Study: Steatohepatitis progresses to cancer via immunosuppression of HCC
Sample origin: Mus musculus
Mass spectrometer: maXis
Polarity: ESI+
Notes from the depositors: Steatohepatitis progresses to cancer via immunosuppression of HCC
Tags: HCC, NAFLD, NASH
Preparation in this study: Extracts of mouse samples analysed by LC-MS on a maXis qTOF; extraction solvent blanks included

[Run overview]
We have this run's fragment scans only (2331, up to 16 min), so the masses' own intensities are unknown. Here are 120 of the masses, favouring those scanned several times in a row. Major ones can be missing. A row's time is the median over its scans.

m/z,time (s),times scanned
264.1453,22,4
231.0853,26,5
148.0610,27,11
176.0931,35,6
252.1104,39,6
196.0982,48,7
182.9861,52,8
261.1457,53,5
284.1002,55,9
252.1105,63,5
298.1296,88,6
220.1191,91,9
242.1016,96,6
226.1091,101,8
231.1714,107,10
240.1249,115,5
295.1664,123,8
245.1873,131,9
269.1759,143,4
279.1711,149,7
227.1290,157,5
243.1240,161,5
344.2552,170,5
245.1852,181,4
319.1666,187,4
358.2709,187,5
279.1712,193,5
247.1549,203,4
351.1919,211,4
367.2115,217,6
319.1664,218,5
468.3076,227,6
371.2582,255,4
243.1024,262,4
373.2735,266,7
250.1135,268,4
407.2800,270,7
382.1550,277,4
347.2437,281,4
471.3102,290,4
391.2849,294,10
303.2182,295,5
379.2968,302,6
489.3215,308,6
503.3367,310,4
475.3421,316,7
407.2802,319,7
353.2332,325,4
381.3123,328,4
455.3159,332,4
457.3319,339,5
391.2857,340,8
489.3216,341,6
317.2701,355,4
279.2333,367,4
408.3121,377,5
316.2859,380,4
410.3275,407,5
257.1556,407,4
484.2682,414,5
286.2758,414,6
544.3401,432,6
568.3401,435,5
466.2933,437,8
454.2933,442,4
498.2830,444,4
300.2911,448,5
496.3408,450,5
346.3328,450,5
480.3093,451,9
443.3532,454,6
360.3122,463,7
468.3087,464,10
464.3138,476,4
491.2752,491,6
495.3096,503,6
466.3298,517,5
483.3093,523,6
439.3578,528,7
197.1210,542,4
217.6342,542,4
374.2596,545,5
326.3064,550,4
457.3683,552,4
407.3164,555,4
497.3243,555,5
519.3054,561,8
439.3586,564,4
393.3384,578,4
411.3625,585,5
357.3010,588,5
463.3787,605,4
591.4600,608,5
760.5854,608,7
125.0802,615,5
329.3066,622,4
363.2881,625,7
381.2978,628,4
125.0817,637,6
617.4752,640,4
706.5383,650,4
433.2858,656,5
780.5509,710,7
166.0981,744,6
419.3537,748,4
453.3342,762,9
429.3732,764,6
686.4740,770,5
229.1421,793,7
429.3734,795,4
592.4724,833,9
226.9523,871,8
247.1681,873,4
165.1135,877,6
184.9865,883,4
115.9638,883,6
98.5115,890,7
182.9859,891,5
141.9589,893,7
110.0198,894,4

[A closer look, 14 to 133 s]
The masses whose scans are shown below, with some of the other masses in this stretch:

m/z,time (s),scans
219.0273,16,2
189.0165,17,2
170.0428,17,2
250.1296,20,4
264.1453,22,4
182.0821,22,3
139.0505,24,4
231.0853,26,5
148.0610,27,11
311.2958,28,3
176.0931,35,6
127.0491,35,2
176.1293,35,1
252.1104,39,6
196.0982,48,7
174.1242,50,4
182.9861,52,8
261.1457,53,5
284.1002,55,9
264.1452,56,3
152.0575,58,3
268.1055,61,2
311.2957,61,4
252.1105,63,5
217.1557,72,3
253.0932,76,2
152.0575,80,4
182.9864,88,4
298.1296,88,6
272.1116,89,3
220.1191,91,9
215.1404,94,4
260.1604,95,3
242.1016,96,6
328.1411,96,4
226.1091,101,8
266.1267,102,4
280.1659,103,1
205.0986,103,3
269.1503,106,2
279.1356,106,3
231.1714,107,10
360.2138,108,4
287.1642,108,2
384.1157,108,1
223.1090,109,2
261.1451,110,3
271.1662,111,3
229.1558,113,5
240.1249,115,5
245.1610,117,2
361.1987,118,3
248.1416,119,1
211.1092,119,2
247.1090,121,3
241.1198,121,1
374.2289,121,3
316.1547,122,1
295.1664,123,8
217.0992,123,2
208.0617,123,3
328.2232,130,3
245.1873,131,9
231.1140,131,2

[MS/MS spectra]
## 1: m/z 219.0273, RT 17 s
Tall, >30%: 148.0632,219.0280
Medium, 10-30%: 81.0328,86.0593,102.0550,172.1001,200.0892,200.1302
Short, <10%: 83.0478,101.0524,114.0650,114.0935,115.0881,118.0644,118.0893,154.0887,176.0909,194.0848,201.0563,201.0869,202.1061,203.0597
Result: Fragments with one fitting formula: 114.0650 C4H8N3O+, 102.0550 C4H8NO2+, 86.0593 C4H8NO+. Formula: undetermined. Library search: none.

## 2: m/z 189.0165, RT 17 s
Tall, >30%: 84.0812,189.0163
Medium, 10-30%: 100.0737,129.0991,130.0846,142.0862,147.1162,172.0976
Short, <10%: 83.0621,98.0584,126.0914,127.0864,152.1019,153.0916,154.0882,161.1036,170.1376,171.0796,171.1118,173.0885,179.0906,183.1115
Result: Formula: undetermined. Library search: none.

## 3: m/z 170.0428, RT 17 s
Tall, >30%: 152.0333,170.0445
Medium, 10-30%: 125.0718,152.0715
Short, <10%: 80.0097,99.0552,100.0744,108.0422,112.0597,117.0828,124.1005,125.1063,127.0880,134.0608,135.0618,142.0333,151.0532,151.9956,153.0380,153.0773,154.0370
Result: The ion is C5H9NNaO4+. This ion alone may not settle the call.

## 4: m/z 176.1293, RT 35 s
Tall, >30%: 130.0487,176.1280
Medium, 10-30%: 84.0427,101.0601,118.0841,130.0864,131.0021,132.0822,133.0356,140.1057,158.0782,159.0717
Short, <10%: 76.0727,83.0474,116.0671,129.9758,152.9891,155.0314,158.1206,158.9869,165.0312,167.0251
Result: The ion is C8H18NO3+. A better scan would help confirm this.

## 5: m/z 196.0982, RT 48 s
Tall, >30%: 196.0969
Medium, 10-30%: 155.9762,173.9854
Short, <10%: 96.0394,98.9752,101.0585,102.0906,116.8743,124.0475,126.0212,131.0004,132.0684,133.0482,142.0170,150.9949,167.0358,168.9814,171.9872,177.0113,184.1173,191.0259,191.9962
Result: The ion is C10H14NO3+. A better scan would help confirm this.

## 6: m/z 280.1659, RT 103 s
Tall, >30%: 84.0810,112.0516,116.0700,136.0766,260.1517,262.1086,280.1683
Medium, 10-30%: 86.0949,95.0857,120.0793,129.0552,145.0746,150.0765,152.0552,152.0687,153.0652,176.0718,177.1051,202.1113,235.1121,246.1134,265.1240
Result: Best ion formula, uncertain: C14H22N3O3+. Confidence 0.53.
Fragment ions: m/z 280.1683 precursor | m/z 176.0718 C10H10NO2+ | m/z 153.0652 C7H9N2O2+ | m/z 145.0746 C9H9N2+ | m/z 136.0766 C8H10NO+ | m/z 129.0552 C6H9O3+ | m/z 120.0793 C8H10N+ | m/z 116.0700 C5H10NO2+ | m/z 112.0516 C4H6N3O+ | m/z 95.0857 C7H11+ | m/z 86.0949 C5H12N+ | m/z 84.0810 C5H10N+

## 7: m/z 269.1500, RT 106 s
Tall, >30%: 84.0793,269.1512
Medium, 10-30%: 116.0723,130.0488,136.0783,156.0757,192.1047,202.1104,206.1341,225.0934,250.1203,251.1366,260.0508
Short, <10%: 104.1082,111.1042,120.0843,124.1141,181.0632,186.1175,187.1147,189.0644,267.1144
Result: Fragments with one fitting formula: 116.0723 C5H10NO2+, 104.1082 C5H14NO+, 84.0793 C5H10N+. Formula: undetermined. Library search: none.

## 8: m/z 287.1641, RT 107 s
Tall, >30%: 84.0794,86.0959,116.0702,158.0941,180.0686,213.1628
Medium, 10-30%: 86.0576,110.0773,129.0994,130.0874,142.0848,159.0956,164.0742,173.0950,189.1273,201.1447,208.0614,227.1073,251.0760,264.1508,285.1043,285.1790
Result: Neutral losses: C2H2O3 to 213.1628. Fragments with one fitting formula: 86.0959 C5H12N+, 84.0794 C5H10N+. Formula: undetermined. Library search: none.

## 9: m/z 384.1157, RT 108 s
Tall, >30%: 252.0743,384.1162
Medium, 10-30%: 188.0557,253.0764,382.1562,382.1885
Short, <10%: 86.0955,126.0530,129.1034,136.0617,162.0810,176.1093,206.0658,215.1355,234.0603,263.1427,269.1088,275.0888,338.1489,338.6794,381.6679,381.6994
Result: Tentatively S-N6-succinyladenosine, O=C(O)CC(Nc1ncnc2c1ncn2C1OC(CO)C(O)C1O)C(=O)O (C14H17N5O8, [M+H]+). Confidence 0.60.
Structure candidates for C14H17N5O8 [M+H]+, most likely first: S-N6-succinyladenosine, O=C(O)CC(Nc1ncnc2c1ncn2C1OC(CO)C(O)C1O)C(=O)O 0.60 | other 0.40
Fragment ions: m/z 384.1162 precursor | m/z 275.0888 C10H15N2O7+ | m/z 252.0743 C9H10N5O4+ | m/z 176.1093 C11H14NO+ | m/z 129.1034 C6H13N2O+ | m/z 86.0955 C5H12N+

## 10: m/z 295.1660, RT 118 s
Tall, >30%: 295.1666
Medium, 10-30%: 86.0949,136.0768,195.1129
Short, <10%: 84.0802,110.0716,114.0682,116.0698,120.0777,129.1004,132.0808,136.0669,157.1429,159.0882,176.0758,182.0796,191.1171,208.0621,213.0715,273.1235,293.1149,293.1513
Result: Tentatively H-Leu-Tyr-OH, CC(C)CC(N)C(=O)NC(Cc1ccc(O)cc1)C(=O)O or a related isomer (C15H22N2O4, [M+H]+). A better scan would help confirm this. Confidence 0.61.
Structure candidates for C15H22N2O4 [M+H]+, most likely first: H-Leu-Tyr-OH, CC(C)CC(N)C(=O)NC(Cc1ccc(O)cc1)C(=O)O 0.35 | Ile-Tyr, CCC(C)C(N)C(=O)NC(Cc1ccc(O)cc1)C(=O)O 0.04 | H-Tyr-Leu-OH, CC(C)CC(NC(=O)C(N)Cc1ccc(O)cc1)C(=O)O 0.03 | other 0.58
Fragment ions: m/z 295.1666 precursor | m/z 208.0621 C10H10NO4+ | m/z 195.1129 C10H15N2O2+ | m/z 191.1171 C11H15N2O+ | m/z 182.0796 C9H12NO3+ | m/z 136.0768 C8H10NO+ | m/z 132.0808 C9H10N+ | m/z 116.0698 C5H10NO2+ | m/z 86.0949 C5H12N+ | m/z 84.0802 C5H10N+

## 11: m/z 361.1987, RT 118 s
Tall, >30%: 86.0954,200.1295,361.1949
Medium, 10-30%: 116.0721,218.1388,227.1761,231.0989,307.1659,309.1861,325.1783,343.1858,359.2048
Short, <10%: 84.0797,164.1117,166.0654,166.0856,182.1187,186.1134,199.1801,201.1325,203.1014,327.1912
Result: Best ion formula, uncertain: C16H29N2O7+. A better scan would help confirm this. Confidence 0.67.
Fragment ions: m/z 361.1949 precursor | m/z 343.1858 C16H27N2O6+ | m/z 325.1783 C16H25N2O5+ | m/z 307.1659 C16H23N2O4+ | m/z 231.0989 C9H15N2O5+ | m/z 227.1761 C12H23N2O2+ | m/z 218.1388 C10H20NO4+ | m/z 203.1014 C8H15N2O4+ | m/z 200.1295 C10H18NO3+ | m/z 199.1801 C11H23N2O+ | m/z 186.1134 C9H16NO3+ | m/z 182.1187 C10H16NO2+ | m/z 166.0856 C9H12NO2+ | m/z 166.0654 C12H8N+ | m/z 116.0721 C5H10NO2+ | m/z 86.0954 C5H12N+ | m/z 84.0797 C5H10N+

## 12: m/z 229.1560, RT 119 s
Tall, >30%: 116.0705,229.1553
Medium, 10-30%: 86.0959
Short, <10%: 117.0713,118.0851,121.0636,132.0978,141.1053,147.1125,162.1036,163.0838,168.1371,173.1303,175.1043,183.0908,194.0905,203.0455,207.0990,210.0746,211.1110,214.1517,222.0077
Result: Ion C11H21N2O3+, likely [M+H]+ of C11H20N2O3; structure open. Confidence 0.81.
Structure candidates for C11H20N2O3 [M+H]+, most likely first: H-Ile-Pro-OH, CCC(C)C(N)C(=O)N1CCCC1C(=O)O 0.14 | Leucylproline, CC(C)CC(N)C(=O)N1CCCC1C(=O)O 0.08 | other 0.78
Fragment ions: m/z 229.1553 precursor | m/z 173.1303 C8H17N2O2+ | m/z 168.1371 C10H18NO+ | m/z 147.1125 C6H15N2O2+ | m/z 121.0636 C8H9O+ | m/z 118.0851 C5H12NO2+ | m/z 116.0705 C5H10NO2+ | m/z 86.0959 C5H12N+

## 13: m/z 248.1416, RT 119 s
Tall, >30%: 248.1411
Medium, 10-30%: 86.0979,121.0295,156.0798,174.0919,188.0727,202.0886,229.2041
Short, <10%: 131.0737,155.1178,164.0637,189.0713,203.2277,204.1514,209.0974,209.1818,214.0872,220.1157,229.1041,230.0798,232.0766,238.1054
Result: Neutral losses: CO2 to 204.1514. Fragments with one fitting formula: 86.0979 C5H12N+. Formula: undetermined. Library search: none.

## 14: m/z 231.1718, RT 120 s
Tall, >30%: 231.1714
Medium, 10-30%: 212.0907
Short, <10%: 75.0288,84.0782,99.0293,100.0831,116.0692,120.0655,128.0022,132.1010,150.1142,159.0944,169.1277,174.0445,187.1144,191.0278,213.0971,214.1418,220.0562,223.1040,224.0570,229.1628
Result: The ion is C11H23N2O3+. A better scan would help confirm this.

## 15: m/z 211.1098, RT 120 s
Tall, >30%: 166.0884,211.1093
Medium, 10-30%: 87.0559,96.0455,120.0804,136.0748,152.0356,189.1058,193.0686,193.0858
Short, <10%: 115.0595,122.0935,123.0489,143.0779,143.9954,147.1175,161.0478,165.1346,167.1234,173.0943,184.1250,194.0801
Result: The ion is C10H15N2O3+. A better scan would help confirm this.

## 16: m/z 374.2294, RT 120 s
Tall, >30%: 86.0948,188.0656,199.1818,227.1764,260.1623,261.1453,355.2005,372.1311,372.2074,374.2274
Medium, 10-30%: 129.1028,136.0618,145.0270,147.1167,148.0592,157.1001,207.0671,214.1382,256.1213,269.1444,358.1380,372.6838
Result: Best ion formula, uncertain: C17H32N3O6+. A better scan would help confirm this. Confidence 0.67.
Structure candidates for C17H31N3O6 [M+H]+, most likely first: Leu-Leu-Glu, CC(C)CC(N)C(=O)NC(CC(C)C)C(=O)NC(CCC(=O)O)C(=O)O 0.13 | Ile-Leu-Glu, CCC(C)C(N)C(=O)NC(CC(C)C)C(=O)NC(CCC(=O)O)C(=O)O 0.03 | other 0.84
Fragment ions: m/z 374.2274 precursor | m/z 261.1453 C11H21N2O5+ | m/z 227.1764 C12H23N2O2+ | m/z 199.1818 C11H23N2O+ | m/z 188.0656 C6H10N3O4+ | m/z 157.1001 C12H13+ | m/z 148.0592 C5H10NO4+ | m/z 147.1167 C11H15+ | m/z 136.0618 C4H10NO4+ | m/z 129.1028 C6H13N2O+ | m/z 86.0948 C5H12N+

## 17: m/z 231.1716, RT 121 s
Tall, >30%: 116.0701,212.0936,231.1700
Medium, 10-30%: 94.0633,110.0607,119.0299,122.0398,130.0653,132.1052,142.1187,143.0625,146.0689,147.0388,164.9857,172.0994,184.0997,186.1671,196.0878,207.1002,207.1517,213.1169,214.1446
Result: The ion is C11H23N2O3+. A better scan would help confirm this.

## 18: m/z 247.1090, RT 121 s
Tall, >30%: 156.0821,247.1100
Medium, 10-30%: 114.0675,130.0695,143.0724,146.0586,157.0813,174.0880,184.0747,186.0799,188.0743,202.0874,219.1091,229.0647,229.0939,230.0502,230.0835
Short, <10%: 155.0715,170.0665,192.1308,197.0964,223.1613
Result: Best ion formula, uncertain: C13H15N2O3+. Confidence 0.80.
Fragment ions: m/z 247.1100 precursor | m/z 230.0835 C13H12NO3+ | m/z 202.0874 C12H12NO2+ | m/z 184.0747 C12H10NO+ | m/z 156.0821 C11H10N+ | m/z 155.0715 C8H11O3+ | m/z 146.0586 C9H8NO+

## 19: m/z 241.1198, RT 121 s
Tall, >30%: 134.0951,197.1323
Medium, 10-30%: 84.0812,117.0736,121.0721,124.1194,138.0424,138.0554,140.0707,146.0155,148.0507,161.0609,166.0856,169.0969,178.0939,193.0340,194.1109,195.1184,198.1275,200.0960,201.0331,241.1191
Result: Best ion formula, uncertain: C11H17N2O4+. A better scan would help confirm this. Confidence 0.79.
Fragment ions: m/z 241.1191 precursor | m/z 169.0969 C8H13N2O2+ | m/z 166.0856 C9H12NO2+ | m/z 161.0609 C10H9O2+ | m/z 140.0707 C7H10NO2+ | m/z 138.0554 C7H8NO2+ | m/z 134.0951 C9H12N+ | m/z 84.0812 C5H10N+

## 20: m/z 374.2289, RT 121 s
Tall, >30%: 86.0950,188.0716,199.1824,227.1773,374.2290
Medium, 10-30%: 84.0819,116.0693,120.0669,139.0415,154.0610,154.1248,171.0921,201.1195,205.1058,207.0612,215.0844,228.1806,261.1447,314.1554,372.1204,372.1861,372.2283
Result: Best ion formula, uncertain: C17H32N3O6+. A better scan would help confirm this. Confidence 0.69.
Structure candidates for C17H31N3O6 [M+H]+, most likely first: Leu-Leu-Glu, CC(C)CC(N)C(=O)NC(CC(C)C)C(=O)NC(CCC(=O)O)C(=O)O 0.13 | Ile-Leu-Glu, CCC(C)C(N)C(=O)NC(CC(C)C)C(=O)NC(CCC(=O)O)C(=O)O 0.03 | other 0.84
Fragment ions: m/z 374.2290 precursor | m/z 261.1447 C11H21N2O5+ | m/z 227.1773 C12H23N2O2+ | m/z 207.0612 C6H11N2O6+ | m/z 199.1824 C11H23N2O+ | m/z 188.0716 C11H10NO2+ | m/z 171.0921 C11H11N2+ | m/z 154.0610 C6H8N3O2+ | m/z 120.0669 C4H10NO3+ | m/z 116.0693 C5H10NO2+ | m/z 86.0950 C5H12N+ | m/z 84.0819 C5H10N+

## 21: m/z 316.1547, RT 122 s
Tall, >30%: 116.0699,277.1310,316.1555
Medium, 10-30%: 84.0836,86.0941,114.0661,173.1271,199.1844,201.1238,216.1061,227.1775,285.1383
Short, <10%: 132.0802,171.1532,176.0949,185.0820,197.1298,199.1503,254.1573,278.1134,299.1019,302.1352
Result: Best ion formula, uncertain: C18H22NO4+.

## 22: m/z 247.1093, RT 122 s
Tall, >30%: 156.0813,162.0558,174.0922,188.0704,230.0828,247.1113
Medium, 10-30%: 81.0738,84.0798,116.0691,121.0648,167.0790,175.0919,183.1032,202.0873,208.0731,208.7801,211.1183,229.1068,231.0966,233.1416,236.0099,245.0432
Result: Neutral losses: NH3 to 230.0828, CH3NO to 202.0873. Tentative formulas, best first: C13H15N2O3+, score 0.73. If right, neutral C13H14N2O3, [M+H]+. If C13H15N2O3+: assigned product ions: 230.0828 C13H12NO3+, 202.0873 C12H12NO2+, 188.0704 C11H10NO2+, 174.0922 C11H12NO+, 162.0558 C9H8NO2+, 156.0813 C11H10N+, 121.0648 C8H9O+, 116.0691 C5H10NO2+, 84.0798 C5H10N+. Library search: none.

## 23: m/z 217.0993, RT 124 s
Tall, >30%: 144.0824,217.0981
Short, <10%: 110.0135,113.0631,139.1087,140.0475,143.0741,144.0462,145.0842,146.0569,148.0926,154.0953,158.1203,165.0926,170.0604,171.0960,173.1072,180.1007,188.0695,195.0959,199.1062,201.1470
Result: Best ion formula, uncertain: C12H13N2O2+. Confidence 0.68.
Fragment ions: m/z 217.0981 precursor | m/z 188.0695 C11H10NO2+ | m/z 173.1072 C11H13N2+ | m/z 170.0604 C11H8NO+ | m/z 144.0824 C10H10N+ | m/z 144.0462 C9H6NO+

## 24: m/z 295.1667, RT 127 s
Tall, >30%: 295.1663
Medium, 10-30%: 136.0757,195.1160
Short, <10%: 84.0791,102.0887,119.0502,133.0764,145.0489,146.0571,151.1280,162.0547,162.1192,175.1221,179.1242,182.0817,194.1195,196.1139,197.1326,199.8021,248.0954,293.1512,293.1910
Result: The ion is C15H23N2O4+. A better scan would help confirm this.

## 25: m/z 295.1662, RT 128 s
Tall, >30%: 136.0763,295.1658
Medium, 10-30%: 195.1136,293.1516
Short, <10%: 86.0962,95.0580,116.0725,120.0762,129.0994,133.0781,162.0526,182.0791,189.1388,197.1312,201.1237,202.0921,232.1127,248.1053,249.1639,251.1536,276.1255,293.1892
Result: Best ion formula, uncertain: C15H23N2O4+. Confidence 0.57.
Fragment ions: m/z 295.1658 precursor | m/z 201.1237 C9H17N2O3+ | m/z 195.1136 C10H15N2O2+ | m/z 189.1388 C12H17N2+ | m/z 136.0763 C8H10NO+ | m/z 116.0725 C5H10NO2+ | m/z 86.0962 C5H12N+

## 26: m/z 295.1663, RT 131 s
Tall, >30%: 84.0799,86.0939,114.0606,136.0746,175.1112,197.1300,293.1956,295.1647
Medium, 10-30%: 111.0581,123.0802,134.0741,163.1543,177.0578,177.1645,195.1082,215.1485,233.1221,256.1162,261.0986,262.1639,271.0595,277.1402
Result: The ion is C15H23N2O4+. A better scan would help confirm this.

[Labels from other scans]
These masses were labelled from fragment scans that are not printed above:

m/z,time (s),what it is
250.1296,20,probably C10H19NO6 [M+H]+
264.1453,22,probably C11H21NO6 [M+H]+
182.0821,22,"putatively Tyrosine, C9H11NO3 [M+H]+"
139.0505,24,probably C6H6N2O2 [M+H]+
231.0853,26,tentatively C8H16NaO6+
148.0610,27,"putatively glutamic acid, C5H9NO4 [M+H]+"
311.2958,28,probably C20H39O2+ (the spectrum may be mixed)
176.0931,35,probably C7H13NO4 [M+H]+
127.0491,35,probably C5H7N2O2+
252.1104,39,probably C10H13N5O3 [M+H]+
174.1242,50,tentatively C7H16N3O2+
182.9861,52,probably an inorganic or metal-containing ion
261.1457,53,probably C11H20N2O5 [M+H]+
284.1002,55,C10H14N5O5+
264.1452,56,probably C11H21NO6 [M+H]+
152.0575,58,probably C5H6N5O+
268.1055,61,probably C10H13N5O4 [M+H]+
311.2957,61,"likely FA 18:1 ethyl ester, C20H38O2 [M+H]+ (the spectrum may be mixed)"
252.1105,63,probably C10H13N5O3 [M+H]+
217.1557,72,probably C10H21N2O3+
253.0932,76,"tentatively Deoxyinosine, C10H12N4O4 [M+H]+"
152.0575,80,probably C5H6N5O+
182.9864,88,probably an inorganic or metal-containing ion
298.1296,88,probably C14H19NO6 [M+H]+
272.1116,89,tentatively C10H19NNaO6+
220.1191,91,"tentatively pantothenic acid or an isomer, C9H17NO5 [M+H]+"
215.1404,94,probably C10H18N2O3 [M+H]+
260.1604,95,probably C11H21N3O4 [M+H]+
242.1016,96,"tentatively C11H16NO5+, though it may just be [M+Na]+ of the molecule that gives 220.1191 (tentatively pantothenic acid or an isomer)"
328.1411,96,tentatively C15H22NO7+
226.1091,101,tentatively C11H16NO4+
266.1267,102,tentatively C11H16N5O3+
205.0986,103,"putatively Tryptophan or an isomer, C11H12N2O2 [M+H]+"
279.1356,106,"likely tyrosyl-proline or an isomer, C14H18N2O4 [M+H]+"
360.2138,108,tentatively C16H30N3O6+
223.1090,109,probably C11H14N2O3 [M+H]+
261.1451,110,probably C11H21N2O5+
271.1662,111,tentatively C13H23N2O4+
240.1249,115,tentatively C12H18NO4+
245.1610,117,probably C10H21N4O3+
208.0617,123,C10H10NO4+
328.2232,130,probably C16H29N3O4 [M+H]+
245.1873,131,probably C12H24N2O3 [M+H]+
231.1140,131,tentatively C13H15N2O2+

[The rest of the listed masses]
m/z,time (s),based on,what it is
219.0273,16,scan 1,unassigned
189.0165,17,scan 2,unassigned
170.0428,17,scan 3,probably C5H9NNaO4+
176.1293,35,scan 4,probably C8H18NO3+
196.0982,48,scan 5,probably C10H14NO3+
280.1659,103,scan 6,tentatively C14H22N3O3+
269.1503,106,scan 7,unassigned
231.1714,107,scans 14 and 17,probably C11H23N2O3+
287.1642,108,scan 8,unassigned
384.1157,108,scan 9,"tentatively S-N6-succinyladenosine, C14H17N5O8 [M+H]+"
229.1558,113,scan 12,probably C11H20N2O3 [M+H]+
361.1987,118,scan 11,tentatively C16H29N2O7+
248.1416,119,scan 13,unassigned
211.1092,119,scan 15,probably C10H15N2O3+
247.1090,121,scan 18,tentatively C13H15N2O3+
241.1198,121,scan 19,tentatively C11H17N2O4+
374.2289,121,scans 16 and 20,tentatively C17H32N3O6+
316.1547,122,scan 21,tentatively C18H22NO4+
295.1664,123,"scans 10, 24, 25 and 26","tentatively H-Leu-Tyr-OH or an isomer, C15H22N2O4 [M+H]+"
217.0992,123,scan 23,tentatively C12H13N2O2+